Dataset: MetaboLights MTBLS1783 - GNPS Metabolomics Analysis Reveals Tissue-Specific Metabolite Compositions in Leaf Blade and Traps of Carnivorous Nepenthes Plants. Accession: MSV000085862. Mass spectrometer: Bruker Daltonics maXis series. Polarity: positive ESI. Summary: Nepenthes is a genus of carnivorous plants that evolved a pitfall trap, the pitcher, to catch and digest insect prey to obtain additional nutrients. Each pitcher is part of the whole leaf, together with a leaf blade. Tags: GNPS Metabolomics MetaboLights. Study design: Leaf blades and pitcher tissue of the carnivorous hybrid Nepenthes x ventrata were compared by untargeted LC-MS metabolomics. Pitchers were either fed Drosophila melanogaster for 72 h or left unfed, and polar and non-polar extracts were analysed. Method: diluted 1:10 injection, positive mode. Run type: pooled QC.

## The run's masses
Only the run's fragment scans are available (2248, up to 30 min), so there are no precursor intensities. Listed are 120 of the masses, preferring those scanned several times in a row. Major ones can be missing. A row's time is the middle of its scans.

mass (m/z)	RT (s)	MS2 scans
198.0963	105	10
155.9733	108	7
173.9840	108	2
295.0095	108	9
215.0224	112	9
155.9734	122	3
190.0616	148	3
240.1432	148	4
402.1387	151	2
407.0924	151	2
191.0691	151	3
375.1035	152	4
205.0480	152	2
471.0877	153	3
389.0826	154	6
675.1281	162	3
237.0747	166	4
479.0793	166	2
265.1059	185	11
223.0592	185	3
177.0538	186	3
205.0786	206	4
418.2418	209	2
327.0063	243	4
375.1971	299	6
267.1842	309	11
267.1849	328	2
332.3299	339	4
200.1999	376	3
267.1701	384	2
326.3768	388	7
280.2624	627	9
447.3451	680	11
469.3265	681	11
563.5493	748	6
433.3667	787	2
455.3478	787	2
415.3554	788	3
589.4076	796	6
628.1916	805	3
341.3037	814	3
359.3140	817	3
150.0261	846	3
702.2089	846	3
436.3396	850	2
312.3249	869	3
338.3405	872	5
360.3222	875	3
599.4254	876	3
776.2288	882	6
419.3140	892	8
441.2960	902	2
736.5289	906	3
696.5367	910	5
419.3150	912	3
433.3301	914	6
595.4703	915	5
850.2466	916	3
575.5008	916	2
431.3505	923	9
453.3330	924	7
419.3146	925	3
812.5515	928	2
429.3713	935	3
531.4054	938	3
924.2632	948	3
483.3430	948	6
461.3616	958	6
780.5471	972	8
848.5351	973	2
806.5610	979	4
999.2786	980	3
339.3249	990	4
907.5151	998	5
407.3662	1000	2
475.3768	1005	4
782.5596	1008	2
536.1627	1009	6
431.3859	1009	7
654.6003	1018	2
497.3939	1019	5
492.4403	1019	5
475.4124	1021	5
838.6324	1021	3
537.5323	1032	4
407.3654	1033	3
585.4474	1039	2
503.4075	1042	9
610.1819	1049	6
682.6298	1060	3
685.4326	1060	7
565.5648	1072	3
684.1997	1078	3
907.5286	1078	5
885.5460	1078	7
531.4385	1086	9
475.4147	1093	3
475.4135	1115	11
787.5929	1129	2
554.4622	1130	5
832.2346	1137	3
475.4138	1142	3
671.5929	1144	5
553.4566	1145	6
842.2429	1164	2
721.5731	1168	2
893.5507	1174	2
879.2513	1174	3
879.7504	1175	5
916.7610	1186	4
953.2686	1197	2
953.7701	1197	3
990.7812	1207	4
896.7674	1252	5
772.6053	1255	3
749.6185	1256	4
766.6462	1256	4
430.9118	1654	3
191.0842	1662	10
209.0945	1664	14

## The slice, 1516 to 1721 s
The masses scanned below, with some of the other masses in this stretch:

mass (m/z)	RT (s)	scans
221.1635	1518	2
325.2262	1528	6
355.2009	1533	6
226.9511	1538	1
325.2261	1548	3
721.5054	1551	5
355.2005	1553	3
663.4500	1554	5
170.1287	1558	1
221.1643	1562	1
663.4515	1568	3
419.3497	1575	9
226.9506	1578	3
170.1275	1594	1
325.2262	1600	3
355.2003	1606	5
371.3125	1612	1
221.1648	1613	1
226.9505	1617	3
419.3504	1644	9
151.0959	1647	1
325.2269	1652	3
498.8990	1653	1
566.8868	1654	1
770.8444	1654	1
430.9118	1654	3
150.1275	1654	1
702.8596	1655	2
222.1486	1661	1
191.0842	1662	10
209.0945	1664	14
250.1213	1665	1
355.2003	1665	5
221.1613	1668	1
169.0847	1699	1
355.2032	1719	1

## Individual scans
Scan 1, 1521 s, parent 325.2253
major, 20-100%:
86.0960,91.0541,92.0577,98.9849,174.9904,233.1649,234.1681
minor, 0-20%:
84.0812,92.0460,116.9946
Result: Likely Denatonium, CC[N+](CC)(CC(=O)Nc1c(C)cccc1C)Cc1ccccc1 (C21H29N2O, [M]+). This scan alone may not settle the call.
Peak assignments:
- m/z 233.1649 C14H21N2O+ (loss of C7H8)
- m/z 91.0541 C7H7+ benzyl/tropylium
- m/z 86.0960 C5H12N+
- m/z 84.0812 C5H10N+
Structure candidates for C21H29N2O [M]+, most likely first:
- Denatonium, CC[N+](CC)(CC(=O)Nc1c(C)cccc1C)Cc1ccccc1 (78%)
- none of these (22%)

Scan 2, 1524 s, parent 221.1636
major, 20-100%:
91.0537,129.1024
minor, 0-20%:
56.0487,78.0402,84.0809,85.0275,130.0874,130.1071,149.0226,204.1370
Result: Best ion formula, uncertain: C13H21N2O+.
Peak assignments:
- m/z 129.1024 C6H13N2O+ (loss of C7H8)
- m/z 91.0537 C7H7+
- m/z 84.0809 C5H10N+
- m/z 56.0487 C3H6N+

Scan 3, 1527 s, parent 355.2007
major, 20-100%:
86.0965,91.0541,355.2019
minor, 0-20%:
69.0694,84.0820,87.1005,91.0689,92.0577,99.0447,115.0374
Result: By mass alone: 99.0447 C5H7O2+, 91.0541 C7H7+, 86.0965 C5H12N+, 69.0694 C5H9+. Formula: undetermined. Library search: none.

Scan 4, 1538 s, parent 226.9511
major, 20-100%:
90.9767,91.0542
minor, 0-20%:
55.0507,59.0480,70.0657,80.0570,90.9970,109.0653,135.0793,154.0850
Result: Formula: undetermined. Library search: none.

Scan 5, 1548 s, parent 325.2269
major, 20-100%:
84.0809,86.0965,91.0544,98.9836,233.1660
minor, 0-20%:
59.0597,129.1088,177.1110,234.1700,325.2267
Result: Likely Denatonium, CC[N+](CC)(CC(=O)Nc1c(C)cccc1C)Cc1ccccc1 (C21H29N2O, [M]+).
Peak assignments:
- m/z 325.2267 C21H29N2O+ precursor
- m/z 233.1660 C14H21N2O+ (loss of C7H8)
- m/z 91.0544 C7H7+ benzyl/tropylium
- m/z 86.0965 C5H12N+
- m/z 84.0809 C5H10N+
- m/z 59.0597 C2H7N2+
Structure candidates for C21H29N2O [M]+, most likely first:
- Denatonium, CC[N+](CC)(CC(=O)Nc1c(C)cccc1C)Cc1ccccc1 (87%)
- none of these (13%)

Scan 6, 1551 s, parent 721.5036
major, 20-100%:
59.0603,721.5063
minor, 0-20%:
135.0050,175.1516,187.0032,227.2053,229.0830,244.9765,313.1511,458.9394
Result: By mass alone: 59.0603 C2H7N2+. Formula: undetermined. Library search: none.

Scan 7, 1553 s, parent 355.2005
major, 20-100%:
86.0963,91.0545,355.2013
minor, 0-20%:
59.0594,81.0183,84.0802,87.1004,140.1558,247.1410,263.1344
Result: By mass alone: 91.0545 C7H7+, 86.0963 C5H12N+, 84.0802 C5H10N+. Ranked ion formulas (unconfirmed): C21H27N2O3+, score 0.47. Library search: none.

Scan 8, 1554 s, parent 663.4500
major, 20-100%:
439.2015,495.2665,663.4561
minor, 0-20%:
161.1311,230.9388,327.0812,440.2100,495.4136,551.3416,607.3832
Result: Composition C42H64O4P+; not identified further.
Peak assignments:
- m/z 663.4561 C42H64O4P+ precursor
- m/z 495.2665 C30H40O4P+
- m/z 440.2100 C26H33O4P+•
- m/z 439.2015 C26H32O4P+
Structure candidates for C42H63O4P [M+H]+, most likely first:
- Tris(2,4-di-tert-butylphenyl)phosphate, CC(C)(C)c1ccc(OP(=O)(Oc2ccc(C(C)(C)C)cc2C(C)(C)C)Oc2ccc(C(C)(C)C)cc2C(C)(C)C)c(C(C)(C)C)c1 (14%)
- none of these (86%)

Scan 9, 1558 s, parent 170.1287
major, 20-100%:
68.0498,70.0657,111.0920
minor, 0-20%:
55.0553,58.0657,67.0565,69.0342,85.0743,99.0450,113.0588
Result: Ion C8H16N3O+, likely [M+H]+ of C8H15N3O; structure open. This scan alone may not settle the call.
Peak assignments:
- m/z 111.0920 C6H11N2+ (loss of C2H5NO)
- m/z 70.0657 C4H8N+
- m/z 69.0342 C4H5O+
- m/z 68.0498 C4H6N+
- m/z 58.0657 C3H8N+

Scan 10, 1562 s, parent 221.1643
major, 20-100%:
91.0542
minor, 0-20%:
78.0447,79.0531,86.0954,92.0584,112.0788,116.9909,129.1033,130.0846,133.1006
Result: Best ion formula, uncertain: C13H21N2O+. This scan alone may not settle the call.
Peak assignments:
- m/z 133.1006 C10H13+ (loss of C3H8N2O)
- m/z 91.0542 C7H7+

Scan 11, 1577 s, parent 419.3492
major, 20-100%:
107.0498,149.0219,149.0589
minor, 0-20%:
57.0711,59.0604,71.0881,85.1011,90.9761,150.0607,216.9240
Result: Ion C27H47O3+, likely [M+H]+ of C27H46O3; structure open. This scan alone may not settle the call.
Peak assignments:
- m/z 149.0589 C9H9O2+
- m/z 107.0498 C7H7O+
- m/z 85.1011 C6H13+
Structure candidates for C27H46O3 [M+H]+, most likely first:
- octadecyl 3-(4-hydroxyphenyl)propanoate, CCCCCCCCCCCCCCCCCCOC(=O)CCc1ccc(O)cc1 (30%)
- 3-(4-octadecoxyphenyl)propanoic acid, CCCCCCCCCCCCCCCCCCOc1ccc(CCC(=O)O)cc1 (3%)
- none of these (67%)

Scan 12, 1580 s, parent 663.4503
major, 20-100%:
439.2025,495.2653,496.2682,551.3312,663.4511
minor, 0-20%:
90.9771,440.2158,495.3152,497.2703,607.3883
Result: Ion C42H64O4P+, likely [M+H]+ of C42H63O4P; structure open.
Peak assignments:
- m/z 663.4511 C42H64O4P+ precursor
- m/z 551.3312 C34H48O4P+
- m/z 495.2653 C30H40O4P+
- m/z 439.2025 C26H32O4P+
Structure candidates for C42H63O4P [M+H]+, most likely first:
- Tris(2,4-di-tert-butylphenyl)phosphate, CC(C)(C)c1ccc(OP(=O)(Oc2ccc(C(C)(C)C)cc2C(C)(C)C)Oc2ccc(C(C)(C)C)cc2C(C)(C)C)c(C(C)(C)C)c1 (32%)
- tris(2,6-ditert-butylphenyl) phosphate, CC(C)(C)c1cccc(C(C)(C)C)c1OP(=O)(Oc1c(C(C)(C)C)cccc1C(C)(C)C)Oc1c(C(C)(C)C)cccc1C(C)(C)C (3%)
- none of these (65%)

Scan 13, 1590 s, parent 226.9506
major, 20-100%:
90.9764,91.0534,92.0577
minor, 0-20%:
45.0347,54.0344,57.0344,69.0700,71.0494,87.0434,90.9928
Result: Formula: undetermined. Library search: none.

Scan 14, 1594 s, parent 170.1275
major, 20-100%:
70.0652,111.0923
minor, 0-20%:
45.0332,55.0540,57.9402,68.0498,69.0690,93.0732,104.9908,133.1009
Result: Ion C8H16N3O+, likely [M+H]+ of C8H15N3O; structure open. This scan alone may not settle the call.
Peak assignments:
- m/z 111.0923 C6H11N2+ (loss of C2H5NO)
- m/z 70.0652 C4H8N+
- m/z 69.0690 C5H9+
- m/z 68.0498 C4H6N+
- m/z 55.0540 C4H7+
- m/z 45.0332 C2H5O+

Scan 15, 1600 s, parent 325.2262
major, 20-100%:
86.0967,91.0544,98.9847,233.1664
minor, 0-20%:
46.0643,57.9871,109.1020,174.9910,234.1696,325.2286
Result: Likely Denatonium, CC[N+](CC)(CC(=O)Nc1c(C)cccc1C)Cc1ccccc1 (C21H29N2O, [M]+). This scan alone may not settle the call.
Peak assignments:
- m/z 325.2286 C21H29N2O+ precursor
- m/z 109.1020 C8H13+
- m/z 91.0544 C7H7+ benzyl/tropylium
- m/z 86.0967 C5H12N+
- m/z 46.0643 C2H8N+
Structure candidates for C21H29N2O [M]+, most likely first:
- Denatonium, CC[N+](CC)(CC(=O)Nc1c(C)cccc1C)Cc1ccccc1 (84%)
- none of these (16%)

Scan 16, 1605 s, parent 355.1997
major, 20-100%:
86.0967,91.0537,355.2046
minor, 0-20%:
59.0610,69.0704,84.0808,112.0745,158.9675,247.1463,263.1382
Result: Ranked ion formulas (unconfirmed): C21H27N2O3+, score 0.79. If right, neutral C21H26N2O3, [M+H]+. Assuming C21H27N2O3+: fragment formulas: 263.1382 C14H19N2O3+, 91.0537 C7H7+, 86.0967 C5H12N+, 84.0808 C5H10N+, 69.0704 C5H9+, 59.0610 C2H7N2+. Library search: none.

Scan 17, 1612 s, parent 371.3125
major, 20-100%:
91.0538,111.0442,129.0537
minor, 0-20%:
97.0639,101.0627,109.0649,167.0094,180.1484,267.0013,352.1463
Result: Composition C22H43O4+; not identified further. This scan alone may not settle the call.

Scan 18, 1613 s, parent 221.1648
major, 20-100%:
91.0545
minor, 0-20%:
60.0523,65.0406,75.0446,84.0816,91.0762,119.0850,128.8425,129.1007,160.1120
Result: Ion C13H21N2O+, likely [M+H]+ of C13H20N2O; structure open. This scan alone may not settle the call.
Peak assignments:
- m/z 160.1120 C11H14N+ (loss of C2H7NO)
- m/z 119.0850 C9H11+
- m/z 91.0545 C7H7+
- m/z 84.0816 C5H10N+

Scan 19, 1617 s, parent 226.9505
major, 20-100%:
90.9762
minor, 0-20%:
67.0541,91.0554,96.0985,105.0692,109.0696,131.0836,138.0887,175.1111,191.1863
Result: Formula: undetermined. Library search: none.

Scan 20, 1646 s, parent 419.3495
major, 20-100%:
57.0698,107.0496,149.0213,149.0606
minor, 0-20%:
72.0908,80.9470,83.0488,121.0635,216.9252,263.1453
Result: Ion C27H47O3+, likely [M+H]+ of C27H46O3; structure open.
Peak assignments:
- m/z 149.0606 C9H9O2+
- m/z 107.0496 C7H7O+
- m/z 83.0488 C5H7O+
- m/z 57.0698 C4H9+
Structure candidates for C27H46O3 [M+H]+, most likely first:
- decyl 3-(3,5-ditert-butyl-4-hydroxyphenyl)propanoate, CCCCCCCCCCOC(=O)CCc1cc(C(C)(C)C)c(O)c(C(C)(C)C)c1 (21%)
- octadecyl 3-(4-hydroxyphenyl)propanoate, CCCCCCCCCCCCCCCCCCOC(=O)CCc1ccc(O)cc1 (5%)
- none of these (74%)

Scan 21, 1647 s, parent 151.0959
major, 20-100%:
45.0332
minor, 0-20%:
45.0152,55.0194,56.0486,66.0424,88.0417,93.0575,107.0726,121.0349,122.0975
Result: Composition C6H15O4+; not identified further.
Peak assignments:
- m/z 45.0332 C2H5O+

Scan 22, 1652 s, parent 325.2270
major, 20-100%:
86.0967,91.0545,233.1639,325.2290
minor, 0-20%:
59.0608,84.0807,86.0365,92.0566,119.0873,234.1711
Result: Formula C21H29N2O, ion [M]+. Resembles Denatonium (CC[N+](CC)(CC(=O)Nc1c(C)cccc1C)Cc1ccccc1) but not peak for peak; possibly an isomer.
Peak assignments:
- m/z 325.2290 C21H29N2O+ precursor
- m/z 233.1639 C14H21N2O+ (loss of C7H8)
- m/z 91.0545 C7H7+
- m/z 86.0967 C5H12N+
- m/z 84.0807 C5H10N+

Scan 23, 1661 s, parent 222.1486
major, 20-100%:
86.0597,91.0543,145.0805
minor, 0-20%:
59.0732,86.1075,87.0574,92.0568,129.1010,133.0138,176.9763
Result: Composition C13H20NO2+; not identified further. This scan alone may not settle the call.
Peak assignments:
- m/z 91.0543 C7H7+
- m/z 86.0597 C4H8NO+

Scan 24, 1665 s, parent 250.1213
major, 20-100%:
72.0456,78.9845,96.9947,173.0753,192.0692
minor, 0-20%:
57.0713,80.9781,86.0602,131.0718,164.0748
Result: Composition C9H20N3O3S+; not identified further. Another ion of the same compound would help confirm this.
Peak assignments:
- m/z 192.0692 C7H14NO3S+ (loss of C2H6N2)
- m/z 173.0753 C7H13N2OS+ (loss of C2H7NO2)
- m/z 164.0748 C6H14NO2S+ (loss of C3H6N2O)
- m/z 96.9947 CH5O3S+
- m/z 86.0602 C4H8NO+
- m/z 78.9845 CH3O2S+

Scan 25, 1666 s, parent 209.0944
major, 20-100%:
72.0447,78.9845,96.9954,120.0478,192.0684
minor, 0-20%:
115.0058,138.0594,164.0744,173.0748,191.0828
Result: Ion C7H17N2O3S+, likely [M+H]+ of C7H16N2O3S; structure open.
Peak assignments:
- m/z 192.0684 C7H14NO3S+ (loss of NH3)
- m/z 173.0748 C7H13N2OS+ (loss of 2 H2O)
- m/z 164.0744 C6H14NO2S+ (loss of CH3NO)
- m/z 120.0478 C4H10NOS+ (loss of C3H7NO2)
- m/z 96.9954 CH5O3S+
- m/z 78.9845 CH3O2S+
- m/z 72.0447 C3H6NO+

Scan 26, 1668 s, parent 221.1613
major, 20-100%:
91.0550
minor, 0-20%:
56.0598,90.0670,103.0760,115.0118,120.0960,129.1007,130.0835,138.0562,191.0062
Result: Formula: undetermined. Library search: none.

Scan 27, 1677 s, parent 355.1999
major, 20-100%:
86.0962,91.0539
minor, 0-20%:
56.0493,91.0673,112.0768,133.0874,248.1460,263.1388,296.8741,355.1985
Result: Ranked ion formulas (unconfirmed): C21H27N2O3+, score 0.57. If right, neutral C21H26N2O3, [M+H]+. Assuming C21H27N2O3+: assigned ions: 263.1388 C14H19N2O3+, 91.0539 C7H7+, 86.0962 C5H12N+, 56.0493 C3H6N+. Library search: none.

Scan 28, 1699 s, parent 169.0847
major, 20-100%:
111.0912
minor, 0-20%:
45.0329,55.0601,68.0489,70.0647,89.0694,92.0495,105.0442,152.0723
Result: By mass alone: 111.0912 C6H11N2+, 92.0495 C6H6N+, 45.0329 C2H5O+. Formula: undetermined. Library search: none.

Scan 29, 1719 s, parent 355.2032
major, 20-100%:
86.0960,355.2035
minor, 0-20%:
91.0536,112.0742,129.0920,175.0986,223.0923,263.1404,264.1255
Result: By mass alone: 91.0536 C7H7+, 86.0960 C5H12N+. Formula: undetermined. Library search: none.

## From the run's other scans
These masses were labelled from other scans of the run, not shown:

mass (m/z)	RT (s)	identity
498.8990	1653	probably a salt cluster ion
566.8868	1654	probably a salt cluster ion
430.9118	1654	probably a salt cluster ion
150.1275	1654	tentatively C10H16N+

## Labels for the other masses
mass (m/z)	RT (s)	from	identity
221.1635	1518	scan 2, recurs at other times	tentatively C13H21N2O+ (perhaps background, or a peak's tail)
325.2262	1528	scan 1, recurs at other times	likely Denatonium, C21H29N2O [M]+, usually a lab contaminant (perhaps background, or a peak's tail)
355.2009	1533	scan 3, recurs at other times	unlabelled (perhaps background, or a peak's tail)
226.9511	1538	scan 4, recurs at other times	unlabelled (perhaps background, or a peak's tail)
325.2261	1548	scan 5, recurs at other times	likely Denatonium, C21H29N2O [M]+, usually a lab contaminant (perhaps background, or a peak's tail)
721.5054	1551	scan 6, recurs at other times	unlabelled (perhaps background, or a peak's tail)
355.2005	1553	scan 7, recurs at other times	unlabelled (perhaps background, or a peak's tail)
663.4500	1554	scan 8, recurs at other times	C42H64O4P+ (perhaps background, or a peak's tail)
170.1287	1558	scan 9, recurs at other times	probably C8H15N3O [M+H]+ (perhaps background, or a peak's tail)
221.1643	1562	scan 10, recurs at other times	tentatively C13H21N2O+ (perhaps background, or a peak's tail)
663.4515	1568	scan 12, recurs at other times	probably C42H63O4P [M+H]+ (perhaps background, or a peak's tail)
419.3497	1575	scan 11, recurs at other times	probably C27H46O3 [M+H]+ (perhaps background, or a peak's tail)
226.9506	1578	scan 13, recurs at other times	unlabelled (perhaps background, or a peak's tail)
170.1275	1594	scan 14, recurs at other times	probably C8H15N3O [M+H]+ (perhaps background, or a peak's tail)
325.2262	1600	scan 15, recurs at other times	likely Denatonium, C21H29N2O [M]+, usually a lab contaminant (perhaps background, or a peak's tail)
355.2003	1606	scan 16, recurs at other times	unlabelled (perhaps background, or a peak's tail)
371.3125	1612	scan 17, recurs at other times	probably C22H43O4+ (perhaps background, or a peak's tail)
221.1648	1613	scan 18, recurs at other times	probably C13H20N2O [M+H]+ (perhaps background, or a peak's tail)
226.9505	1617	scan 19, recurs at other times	unlabelled (perhaps background, or a peak's tail)
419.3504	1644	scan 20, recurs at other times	probably C27H46O3 [M+H]+ (perhaps background, or a peak's tail)
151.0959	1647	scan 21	C6H15O4+
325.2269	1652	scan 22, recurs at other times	tentatively Denatonium or an isomer, C21H29N2O [M]+, usually a lab contaminant (perhaps background, or a peak's tail)
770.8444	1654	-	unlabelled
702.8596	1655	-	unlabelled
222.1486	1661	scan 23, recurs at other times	probably C13H20NO2+ (perhaps background, or a peak's tail)
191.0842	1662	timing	probably [M+H-H2O]+ of the molecule that gives 209.0945 (C7H16N2O3S)
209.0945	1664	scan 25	probably C7H16N2O3S [M+H]+
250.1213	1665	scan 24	probably C9H20N3O3S+
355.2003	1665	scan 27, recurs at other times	unlabelled (perhaps background, or a peak's tail)
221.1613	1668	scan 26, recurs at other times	unlabelled (perhaps background, or a peak's tail)
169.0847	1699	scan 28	unlabelled
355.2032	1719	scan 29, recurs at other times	unlabelled (perhaps background, or a peak's tail)

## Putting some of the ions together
- At 1664 s, 2 masses probably come from one molecule, C7H16N2O3S: 209.0945 [M+H]+ and 191.0842 [M+H-H2O]+.